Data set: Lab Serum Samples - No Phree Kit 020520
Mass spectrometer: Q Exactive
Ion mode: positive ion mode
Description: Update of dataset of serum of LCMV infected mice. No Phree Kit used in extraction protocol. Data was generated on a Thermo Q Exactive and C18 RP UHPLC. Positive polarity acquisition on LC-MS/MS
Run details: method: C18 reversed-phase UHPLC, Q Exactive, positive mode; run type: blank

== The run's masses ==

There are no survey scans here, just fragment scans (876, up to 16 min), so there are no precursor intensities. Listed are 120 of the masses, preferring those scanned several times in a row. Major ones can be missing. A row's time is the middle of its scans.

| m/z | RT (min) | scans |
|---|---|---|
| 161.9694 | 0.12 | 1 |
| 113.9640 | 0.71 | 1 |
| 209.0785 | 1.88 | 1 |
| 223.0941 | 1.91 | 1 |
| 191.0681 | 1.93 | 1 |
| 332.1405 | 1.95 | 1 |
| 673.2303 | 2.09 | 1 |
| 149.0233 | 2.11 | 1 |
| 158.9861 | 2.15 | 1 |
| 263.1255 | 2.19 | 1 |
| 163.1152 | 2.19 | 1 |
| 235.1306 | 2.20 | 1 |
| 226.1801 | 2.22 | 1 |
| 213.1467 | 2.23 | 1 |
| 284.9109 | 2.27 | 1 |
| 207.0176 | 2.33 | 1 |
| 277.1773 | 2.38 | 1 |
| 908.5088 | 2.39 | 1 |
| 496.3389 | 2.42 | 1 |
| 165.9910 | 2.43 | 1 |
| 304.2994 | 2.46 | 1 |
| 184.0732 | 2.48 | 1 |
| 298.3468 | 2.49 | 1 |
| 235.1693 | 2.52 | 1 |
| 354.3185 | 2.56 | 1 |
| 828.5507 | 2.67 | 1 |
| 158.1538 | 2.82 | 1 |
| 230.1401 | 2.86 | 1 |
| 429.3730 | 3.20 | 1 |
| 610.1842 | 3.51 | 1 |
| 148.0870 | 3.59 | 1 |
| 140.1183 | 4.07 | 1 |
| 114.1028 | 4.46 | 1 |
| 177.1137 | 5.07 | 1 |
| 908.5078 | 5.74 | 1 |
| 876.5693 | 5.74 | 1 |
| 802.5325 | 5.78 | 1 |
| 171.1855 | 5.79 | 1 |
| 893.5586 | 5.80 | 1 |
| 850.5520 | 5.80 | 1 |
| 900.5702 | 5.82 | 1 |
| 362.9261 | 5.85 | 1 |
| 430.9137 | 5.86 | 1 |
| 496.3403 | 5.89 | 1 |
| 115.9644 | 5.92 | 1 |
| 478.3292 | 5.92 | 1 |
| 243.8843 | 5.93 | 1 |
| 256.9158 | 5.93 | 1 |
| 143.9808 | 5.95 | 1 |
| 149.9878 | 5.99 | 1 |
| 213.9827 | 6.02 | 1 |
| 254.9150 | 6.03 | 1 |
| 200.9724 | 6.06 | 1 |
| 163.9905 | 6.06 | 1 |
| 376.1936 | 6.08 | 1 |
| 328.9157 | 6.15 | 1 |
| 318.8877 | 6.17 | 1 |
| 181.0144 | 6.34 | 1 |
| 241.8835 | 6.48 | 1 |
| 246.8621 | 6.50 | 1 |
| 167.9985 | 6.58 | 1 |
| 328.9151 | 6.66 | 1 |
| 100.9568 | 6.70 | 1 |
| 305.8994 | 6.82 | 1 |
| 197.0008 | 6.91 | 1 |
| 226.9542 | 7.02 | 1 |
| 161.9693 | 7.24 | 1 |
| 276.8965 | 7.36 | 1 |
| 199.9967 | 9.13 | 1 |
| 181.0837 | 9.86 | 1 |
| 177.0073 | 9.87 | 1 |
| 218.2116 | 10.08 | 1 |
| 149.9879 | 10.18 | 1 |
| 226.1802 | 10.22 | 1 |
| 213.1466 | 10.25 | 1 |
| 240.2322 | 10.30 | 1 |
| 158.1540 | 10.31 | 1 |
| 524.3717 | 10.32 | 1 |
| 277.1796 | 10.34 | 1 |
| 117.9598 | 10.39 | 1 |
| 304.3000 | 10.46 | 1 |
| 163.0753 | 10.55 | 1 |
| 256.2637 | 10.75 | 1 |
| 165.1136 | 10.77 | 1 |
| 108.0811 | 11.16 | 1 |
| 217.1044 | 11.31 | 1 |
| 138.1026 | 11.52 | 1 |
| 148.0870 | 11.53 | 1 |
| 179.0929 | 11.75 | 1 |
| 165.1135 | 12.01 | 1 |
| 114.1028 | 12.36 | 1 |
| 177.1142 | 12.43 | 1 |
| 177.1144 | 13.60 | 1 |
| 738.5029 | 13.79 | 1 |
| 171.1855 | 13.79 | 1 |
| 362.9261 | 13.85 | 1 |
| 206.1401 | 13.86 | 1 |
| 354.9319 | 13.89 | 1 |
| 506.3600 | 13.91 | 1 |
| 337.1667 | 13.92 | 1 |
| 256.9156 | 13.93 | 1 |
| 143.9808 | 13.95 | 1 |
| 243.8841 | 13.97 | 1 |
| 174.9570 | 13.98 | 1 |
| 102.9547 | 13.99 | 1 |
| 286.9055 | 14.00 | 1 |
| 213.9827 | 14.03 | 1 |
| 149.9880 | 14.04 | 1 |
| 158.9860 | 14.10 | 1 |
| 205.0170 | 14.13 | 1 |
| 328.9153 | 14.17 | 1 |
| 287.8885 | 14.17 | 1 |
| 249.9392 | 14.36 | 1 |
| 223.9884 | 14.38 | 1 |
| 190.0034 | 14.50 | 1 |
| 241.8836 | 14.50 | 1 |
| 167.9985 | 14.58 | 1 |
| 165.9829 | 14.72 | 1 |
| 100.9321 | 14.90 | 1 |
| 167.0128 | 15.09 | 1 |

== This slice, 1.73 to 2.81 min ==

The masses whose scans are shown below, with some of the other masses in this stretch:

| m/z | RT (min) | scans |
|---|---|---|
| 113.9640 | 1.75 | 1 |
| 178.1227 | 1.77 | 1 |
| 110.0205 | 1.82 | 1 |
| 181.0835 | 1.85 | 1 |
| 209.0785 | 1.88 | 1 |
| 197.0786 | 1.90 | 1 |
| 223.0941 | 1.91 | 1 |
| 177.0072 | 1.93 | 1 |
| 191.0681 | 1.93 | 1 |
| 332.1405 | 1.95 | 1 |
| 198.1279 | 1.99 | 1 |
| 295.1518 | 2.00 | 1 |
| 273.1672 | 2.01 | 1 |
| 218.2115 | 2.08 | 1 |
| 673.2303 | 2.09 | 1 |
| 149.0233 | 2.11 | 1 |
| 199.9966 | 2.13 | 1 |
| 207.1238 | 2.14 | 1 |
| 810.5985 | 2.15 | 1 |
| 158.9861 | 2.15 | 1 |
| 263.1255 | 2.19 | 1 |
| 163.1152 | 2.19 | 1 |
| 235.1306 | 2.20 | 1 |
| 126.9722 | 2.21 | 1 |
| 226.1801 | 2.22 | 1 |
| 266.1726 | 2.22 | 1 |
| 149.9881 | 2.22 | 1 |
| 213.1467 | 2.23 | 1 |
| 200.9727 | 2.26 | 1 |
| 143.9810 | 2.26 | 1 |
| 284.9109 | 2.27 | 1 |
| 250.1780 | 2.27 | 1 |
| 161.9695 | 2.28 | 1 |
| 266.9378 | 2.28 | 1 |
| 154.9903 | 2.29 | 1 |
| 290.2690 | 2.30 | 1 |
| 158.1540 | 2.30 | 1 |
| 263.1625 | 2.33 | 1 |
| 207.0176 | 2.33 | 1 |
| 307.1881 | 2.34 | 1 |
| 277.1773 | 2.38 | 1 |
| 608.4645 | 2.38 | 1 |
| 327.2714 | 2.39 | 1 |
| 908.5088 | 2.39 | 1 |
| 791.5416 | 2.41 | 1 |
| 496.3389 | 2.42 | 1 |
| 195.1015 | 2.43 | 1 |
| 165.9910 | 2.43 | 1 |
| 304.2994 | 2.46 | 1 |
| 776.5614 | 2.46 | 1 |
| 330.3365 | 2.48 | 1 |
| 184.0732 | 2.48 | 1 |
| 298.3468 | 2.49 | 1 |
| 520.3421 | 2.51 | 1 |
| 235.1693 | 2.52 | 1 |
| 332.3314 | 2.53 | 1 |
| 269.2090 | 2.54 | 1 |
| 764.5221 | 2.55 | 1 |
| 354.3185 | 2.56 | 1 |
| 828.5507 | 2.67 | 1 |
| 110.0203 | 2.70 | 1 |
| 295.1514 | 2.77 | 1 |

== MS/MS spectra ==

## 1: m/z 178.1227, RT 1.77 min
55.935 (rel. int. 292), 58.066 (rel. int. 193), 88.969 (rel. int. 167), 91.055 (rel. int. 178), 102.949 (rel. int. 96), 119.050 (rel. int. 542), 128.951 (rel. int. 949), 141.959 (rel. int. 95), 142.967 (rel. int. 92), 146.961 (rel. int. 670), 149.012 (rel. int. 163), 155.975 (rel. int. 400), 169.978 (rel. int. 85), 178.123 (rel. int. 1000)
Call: Ion formula probably C11H16NO+. Some main peaks are unassigned, so the spectrum may be mixed.

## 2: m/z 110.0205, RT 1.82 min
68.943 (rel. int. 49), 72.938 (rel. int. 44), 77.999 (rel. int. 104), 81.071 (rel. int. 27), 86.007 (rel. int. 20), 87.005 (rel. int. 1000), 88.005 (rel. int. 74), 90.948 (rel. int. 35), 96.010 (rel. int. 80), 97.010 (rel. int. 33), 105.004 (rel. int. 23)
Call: Reads as inorganic or metal-containing ion. This scan alone may not settle the call.

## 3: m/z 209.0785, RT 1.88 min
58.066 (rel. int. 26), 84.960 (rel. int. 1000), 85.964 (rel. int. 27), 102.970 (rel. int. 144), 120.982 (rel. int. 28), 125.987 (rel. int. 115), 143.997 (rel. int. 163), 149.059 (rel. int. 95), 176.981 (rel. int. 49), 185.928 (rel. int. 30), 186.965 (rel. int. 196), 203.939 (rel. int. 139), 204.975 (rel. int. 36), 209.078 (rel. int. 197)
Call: Reads as inorganic or metal-containing ion. This scan alone may not settle the call.

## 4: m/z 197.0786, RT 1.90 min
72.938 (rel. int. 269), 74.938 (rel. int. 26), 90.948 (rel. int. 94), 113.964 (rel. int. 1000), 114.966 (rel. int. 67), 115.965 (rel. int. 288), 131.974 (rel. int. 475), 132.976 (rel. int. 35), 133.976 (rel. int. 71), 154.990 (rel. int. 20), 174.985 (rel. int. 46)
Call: Reads as inorganic or metal-containing ion.

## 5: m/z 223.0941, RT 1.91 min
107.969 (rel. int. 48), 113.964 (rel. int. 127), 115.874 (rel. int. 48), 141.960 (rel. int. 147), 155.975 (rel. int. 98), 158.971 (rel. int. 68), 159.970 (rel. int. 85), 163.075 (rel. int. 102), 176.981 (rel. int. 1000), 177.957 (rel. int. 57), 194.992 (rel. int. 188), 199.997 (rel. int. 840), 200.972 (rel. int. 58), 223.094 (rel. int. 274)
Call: Ion formula probably C10H16NaO4+. Some main peaks are unassigned, so the spectrum may be mixed.

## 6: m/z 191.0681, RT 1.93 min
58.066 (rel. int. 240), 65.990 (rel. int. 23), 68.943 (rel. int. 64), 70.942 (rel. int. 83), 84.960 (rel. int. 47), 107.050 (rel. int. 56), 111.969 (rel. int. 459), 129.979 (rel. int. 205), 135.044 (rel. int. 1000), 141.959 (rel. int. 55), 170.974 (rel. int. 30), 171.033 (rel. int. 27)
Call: Ion C9H12NaO3+, likely [M+Na]+ of C9H12O3; structure open. Another ion of the same compound would help confirm this.
Peak assignments: 107.050 C7H7O+ (C2H5NaO2 lost) | 135.044 C8H7O2+

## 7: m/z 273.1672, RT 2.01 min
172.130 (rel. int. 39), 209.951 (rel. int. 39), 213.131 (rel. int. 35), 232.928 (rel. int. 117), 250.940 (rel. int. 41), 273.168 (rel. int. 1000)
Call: Reads as inorganic or metal-containing ion. This scan alone may not settle the call.

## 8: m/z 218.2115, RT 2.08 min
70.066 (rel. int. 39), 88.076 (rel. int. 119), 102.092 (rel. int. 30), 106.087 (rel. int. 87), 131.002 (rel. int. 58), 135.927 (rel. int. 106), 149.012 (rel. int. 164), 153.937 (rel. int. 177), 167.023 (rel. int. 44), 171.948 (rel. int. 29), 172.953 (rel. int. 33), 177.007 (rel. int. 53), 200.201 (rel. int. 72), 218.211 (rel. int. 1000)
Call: The ion is C12H28NO2+.

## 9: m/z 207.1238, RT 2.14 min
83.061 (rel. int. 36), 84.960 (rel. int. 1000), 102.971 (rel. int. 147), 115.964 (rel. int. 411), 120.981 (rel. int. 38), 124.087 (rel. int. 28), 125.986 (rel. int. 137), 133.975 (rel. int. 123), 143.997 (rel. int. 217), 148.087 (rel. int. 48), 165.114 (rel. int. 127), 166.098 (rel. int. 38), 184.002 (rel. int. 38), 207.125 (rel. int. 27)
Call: The ion is C10H15N4O+. This scan alone may not settle the call. Some main peaks are unassigned, so the spectrum may be mixed.

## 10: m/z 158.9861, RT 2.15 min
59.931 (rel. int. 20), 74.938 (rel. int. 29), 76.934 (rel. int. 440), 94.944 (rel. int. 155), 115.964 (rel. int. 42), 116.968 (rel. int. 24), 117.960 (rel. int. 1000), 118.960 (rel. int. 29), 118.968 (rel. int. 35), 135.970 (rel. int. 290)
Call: Reads as inorganic or metal-containing ion.

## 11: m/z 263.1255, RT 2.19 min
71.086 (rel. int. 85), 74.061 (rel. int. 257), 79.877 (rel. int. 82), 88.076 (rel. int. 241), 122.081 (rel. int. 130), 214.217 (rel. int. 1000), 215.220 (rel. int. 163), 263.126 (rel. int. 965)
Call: Ion formula probably C13H20NaO4+. Another ion of the same compound would help confirm this.

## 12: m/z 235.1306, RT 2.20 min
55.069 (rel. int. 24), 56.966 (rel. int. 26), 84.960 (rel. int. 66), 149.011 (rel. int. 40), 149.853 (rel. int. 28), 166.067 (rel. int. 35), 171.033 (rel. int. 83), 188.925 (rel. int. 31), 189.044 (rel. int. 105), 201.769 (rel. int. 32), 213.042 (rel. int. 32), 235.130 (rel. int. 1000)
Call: Ion formula probably C12H20NaO3+. Another ion of the same compound would help confirm this.

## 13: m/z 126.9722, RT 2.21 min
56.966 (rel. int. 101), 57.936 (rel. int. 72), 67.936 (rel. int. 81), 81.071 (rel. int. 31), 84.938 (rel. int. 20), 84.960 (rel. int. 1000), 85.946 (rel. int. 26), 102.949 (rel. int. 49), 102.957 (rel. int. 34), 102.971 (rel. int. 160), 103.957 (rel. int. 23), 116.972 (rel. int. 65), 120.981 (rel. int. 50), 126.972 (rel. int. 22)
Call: Reads as inorganic or metal-containing ion.

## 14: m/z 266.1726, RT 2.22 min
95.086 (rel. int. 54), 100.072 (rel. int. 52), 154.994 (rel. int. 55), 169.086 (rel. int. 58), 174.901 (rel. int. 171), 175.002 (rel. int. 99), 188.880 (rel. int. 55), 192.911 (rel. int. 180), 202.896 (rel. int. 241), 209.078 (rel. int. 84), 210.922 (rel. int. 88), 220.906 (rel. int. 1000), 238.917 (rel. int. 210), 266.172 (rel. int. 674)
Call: Reads as inorganic or metal-containing ion.

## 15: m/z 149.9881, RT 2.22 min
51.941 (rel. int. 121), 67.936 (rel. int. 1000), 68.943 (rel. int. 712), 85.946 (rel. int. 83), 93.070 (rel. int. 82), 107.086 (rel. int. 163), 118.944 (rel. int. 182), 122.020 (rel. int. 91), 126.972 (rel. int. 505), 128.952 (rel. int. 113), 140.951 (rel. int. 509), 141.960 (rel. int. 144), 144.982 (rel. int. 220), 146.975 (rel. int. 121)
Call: Reads as inorganic or metal-containing ion.

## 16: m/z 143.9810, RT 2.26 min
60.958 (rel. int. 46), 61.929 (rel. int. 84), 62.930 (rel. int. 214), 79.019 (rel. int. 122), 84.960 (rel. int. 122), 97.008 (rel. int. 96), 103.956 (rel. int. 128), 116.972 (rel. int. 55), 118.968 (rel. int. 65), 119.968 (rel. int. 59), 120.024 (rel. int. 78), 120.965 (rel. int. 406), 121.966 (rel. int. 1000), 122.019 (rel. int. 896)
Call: Reads as inorganic or metal-containing ion.

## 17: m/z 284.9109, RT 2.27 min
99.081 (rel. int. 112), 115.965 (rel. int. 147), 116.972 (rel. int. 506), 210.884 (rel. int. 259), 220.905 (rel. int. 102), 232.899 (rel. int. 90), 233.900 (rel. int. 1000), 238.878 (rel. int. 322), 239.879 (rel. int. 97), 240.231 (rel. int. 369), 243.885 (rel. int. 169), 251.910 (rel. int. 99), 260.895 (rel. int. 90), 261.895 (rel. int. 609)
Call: Reads as inorganic or metal-containing ion.

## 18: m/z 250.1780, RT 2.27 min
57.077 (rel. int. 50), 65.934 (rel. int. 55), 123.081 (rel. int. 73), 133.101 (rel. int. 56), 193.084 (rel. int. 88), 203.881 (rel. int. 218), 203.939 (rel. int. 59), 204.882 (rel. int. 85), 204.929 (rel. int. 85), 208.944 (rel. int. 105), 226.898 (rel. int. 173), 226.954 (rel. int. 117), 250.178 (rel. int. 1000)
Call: Reads as inorganic or metal-containing ion.

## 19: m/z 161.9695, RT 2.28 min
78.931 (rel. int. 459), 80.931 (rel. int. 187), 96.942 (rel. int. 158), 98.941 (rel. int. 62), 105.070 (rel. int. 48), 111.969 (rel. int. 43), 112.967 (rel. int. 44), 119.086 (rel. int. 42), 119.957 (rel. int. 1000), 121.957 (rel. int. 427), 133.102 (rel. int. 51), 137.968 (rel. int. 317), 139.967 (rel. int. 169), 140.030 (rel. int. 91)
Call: Reads as inorganic or metal-containing ion.

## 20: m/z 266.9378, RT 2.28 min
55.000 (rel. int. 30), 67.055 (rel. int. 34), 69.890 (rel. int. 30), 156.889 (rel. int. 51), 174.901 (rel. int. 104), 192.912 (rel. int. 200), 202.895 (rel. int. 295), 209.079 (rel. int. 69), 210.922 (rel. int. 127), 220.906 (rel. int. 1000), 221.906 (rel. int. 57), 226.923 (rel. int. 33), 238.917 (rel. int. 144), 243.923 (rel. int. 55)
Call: Reads as inorganic or metal-containing ion.

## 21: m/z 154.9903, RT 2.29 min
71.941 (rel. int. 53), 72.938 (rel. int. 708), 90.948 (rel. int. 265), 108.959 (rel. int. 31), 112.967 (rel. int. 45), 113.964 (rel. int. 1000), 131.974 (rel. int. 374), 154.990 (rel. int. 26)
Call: Reads as inorganic or metal-containing ion.

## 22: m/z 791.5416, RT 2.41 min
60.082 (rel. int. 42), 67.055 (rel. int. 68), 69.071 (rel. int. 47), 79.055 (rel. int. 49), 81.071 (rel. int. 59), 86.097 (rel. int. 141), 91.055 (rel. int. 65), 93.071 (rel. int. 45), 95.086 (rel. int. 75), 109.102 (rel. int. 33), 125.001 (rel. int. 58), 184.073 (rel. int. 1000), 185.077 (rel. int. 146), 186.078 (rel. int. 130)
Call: No formula scored well. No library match.

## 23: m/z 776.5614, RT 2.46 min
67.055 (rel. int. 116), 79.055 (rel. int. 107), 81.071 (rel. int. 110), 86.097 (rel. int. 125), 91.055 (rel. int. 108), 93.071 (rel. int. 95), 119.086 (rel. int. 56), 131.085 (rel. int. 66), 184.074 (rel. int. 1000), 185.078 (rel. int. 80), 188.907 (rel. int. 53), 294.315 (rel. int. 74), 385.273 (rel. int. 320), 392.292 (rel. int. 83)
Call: Ion formula probably C45H79NO7P+.
Peak assignments: 67.055 C5H7+ | 79.055 C6H7+ | 81.071 C6H9+ | 86.097 C5H12N+ | 91.055 C7H7+ | 93.071 C7H9+ | 119.086 C9H11+ | 131.085 C10H11+ | 184.074 C5H15NO4P+ | 385.273 C18H42O6P+

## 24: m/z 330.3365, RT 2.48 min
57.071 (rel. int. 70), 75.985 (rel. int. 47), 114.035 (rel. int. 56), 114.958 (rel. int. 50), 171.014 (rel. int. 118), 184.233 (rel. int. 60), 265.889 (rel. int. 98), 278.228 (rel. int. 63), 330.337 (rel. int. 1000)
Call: Ion formula probably C20H44NO2+.

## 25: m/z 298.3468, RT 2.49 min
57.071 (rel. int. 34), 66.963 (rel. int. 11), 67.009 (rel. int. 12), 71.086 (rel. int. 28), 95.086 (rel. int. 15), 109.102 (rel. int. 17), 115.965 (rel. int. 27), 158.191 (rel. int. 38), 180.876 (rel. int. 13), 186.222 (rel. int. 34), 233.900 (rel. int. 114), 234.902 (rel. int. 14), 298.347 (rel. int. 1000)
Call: Ion formula probably C20H44N+. The call may need more than this one scan.

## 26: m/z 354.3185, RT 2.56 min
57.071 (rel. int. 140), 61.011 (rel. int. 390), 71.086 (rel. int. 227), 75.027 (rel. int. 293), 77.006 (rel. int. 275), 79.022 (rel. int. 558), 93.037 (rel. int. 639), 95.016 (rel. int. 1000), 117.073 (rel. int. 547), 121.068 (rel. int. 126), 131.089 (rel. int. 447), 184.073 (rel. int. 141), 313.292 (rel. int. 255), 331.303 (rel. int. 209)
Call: No formula scored well. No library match.

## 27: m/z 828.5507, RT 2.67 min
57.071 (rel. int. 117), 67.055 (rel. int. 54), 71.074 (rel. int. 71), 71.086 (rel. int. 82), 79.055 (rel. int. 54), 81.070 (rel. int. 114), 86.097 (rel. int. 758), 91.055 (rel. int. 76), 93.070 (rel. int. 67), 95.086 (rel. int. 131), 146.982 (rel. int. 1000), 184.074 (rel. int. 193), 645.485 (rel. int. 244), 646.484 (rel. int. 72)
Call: Ion C46H80NNaO8P+, likely [M+Na]+ of C46H80NO8P; structure open.
Peak assignments: 57.071 C4H9+ | 67.055 C5H7+ | 71.086 C5H11+ | 79.055 C6H7+ | 81.070 C6H9+ | 86.097 C5H12N+ | 91.055 C7H7+ | 93.070 C7H9+ | 95.086 C7H11+ | 146.982 C2H5NaO4P+ | 645.485 C34H71NaO7P+

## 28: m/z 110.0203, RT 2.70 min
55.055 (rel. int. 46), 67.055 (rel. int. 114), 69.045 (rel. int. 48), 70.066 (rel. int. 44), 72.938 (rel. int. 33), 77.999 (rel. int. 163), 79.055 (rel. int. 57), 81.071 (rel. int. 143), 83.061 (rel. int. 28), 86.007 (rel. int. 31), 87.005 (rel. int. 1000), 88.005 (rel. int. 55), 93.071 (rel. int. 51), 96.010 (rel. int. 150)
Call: No formula scored well. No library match.

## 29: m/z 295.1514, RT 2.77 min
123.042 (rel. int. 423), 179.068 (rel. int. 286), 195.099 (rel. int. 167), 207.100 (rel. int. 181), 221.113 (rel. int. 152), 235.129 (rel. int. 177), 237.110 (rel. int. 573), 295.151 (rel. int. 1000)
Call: Ion C14H24NaO5+, likely [M+Na]+ of C14H24O5; structure open.
Peak assignments: 123.042 C5H8NaO2+ | 179.068 C8H12NaO3+ | 195.099 C9H16NaO3+ | 207.100 C10H16NaO3+ (C4H8O2 lost) | 237.110 C11H18NaO4+ (C3H6O lost) | 295.151 C14H24NaO5+ precursor

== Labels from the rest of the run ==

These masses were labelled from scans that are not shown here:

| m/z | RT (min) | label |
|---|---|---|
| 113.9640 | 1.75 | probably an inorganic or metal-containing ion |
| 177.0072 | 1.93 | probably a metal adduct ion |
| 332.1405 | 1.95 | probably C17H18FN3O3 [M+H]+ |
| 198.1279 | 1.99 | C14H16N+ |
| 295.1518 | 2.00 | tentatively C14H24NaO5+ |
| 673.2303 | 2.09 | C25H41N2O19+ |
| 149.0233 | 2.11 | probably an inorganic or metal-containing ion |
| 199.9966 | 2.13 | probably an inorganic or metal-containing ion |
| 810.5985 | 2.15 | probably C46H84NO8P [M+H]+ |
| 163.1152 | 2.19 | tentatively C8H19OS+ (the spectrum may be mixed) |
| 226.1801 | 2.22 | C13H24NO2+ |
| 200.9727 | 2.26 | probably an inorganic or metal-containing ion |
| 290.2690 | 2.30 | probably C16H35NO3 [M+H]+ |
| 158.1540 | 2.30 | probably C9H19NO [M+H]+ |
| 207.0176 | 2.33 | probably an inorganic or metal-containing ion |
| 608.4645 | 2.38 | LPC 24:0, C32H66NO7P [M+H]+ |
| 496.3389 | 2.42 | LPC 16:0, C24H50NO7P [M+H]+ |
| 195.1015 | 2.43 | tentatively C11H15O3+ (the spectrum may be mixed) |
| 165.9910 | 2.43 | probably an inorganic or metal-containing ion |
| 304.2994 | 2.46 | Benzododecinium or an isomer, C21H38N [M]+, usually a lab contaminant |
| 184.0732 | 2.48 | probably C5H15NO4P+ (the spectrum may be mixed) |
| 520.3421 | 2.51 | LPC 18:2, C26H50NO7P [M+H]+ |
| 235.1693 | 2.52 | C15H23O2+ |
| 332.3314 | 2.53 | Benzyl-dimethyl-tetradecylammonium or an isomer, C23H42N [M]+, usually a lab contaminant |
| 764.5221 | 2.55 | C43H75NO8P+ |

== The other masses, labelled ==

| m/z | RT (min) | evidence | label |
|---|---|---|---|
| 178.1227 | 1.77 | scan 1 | tentatively C11H16NO+ (the spectrum may be mixed) |
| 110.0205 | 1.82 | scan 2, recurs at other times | probably an inorganic or metal-containing ion (perhaps background, or a peak's tail) |
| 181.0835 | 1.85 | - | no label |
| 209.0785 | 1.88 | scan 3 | probably an inorganic or metal-containing ion |
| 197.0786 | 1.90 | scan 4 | probably an inorganic or metal-containing ion |
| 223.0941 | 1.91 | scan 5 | tentatively C10H16NaO4+ (the spectrum may be mixed) |
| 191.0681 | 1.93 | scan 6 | probably C9H12O3 [M+Na]+ |
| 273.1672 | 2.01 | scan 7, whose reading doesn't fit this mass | no label |
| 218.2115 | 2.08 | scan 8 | probably C12H28NO2+ |
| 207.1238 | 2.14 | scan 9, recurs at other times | probably C10H15N4O+ (the spectrum may be mixed) (perhaps background, or a peak's tail) |
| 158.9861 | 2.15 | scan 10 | probably an inorganic or metal-containing ion |
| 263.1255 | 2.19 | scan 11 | tentatively C13H20NaO4+ |
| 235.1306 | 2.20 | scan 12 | tentatively C12H20NaO3+ |
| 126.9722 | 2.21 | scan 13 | probably an inorganic or metal-containing ion |
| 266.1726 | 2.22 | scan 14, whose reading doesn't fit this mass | no label |
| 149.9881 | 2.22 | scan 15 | probably an inorganic or metal-containing ion |
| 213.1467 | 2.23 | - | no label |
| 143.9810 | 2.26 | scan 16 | probably an inorganic or metal-containing ion |
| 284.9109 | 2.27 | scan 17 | probably an inorganic or metal-containing ion |
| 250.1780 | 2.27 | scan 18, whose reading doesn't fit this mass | no label |
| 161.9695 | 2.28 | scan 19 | probably an inorganic or metal-containing ion |
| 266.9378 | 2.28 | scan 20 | probably an inorganic or metal-containing ion |
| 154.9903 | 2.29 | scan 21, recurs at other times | probably an inorganic or metal-containing ion (perhaps background, or a peak's tail) |
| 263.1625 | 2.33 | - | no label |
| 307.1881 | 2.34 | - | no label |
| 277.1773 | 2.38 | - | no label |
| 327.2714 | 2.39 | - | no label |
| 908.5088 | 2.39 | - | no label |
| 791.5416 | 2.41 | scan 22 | no label |
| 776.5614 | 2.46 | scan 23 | tentatively C45H79NO7P+ |
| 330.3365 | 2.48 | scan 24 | tentatively C20H44NO2+ |
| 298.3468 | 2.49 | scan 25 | tentatively C20H44N+ |
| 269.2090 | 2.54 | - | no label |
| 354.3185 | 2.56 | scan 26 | no label |
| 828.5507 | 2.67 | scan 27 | probably C46H80NO8P [M+Na]+ |
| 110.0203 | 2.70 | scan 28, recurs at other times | no label (perhaps background, or a peak's tail) |
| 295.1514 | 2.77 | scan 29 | probably C14H24O5 [M+Na]+ |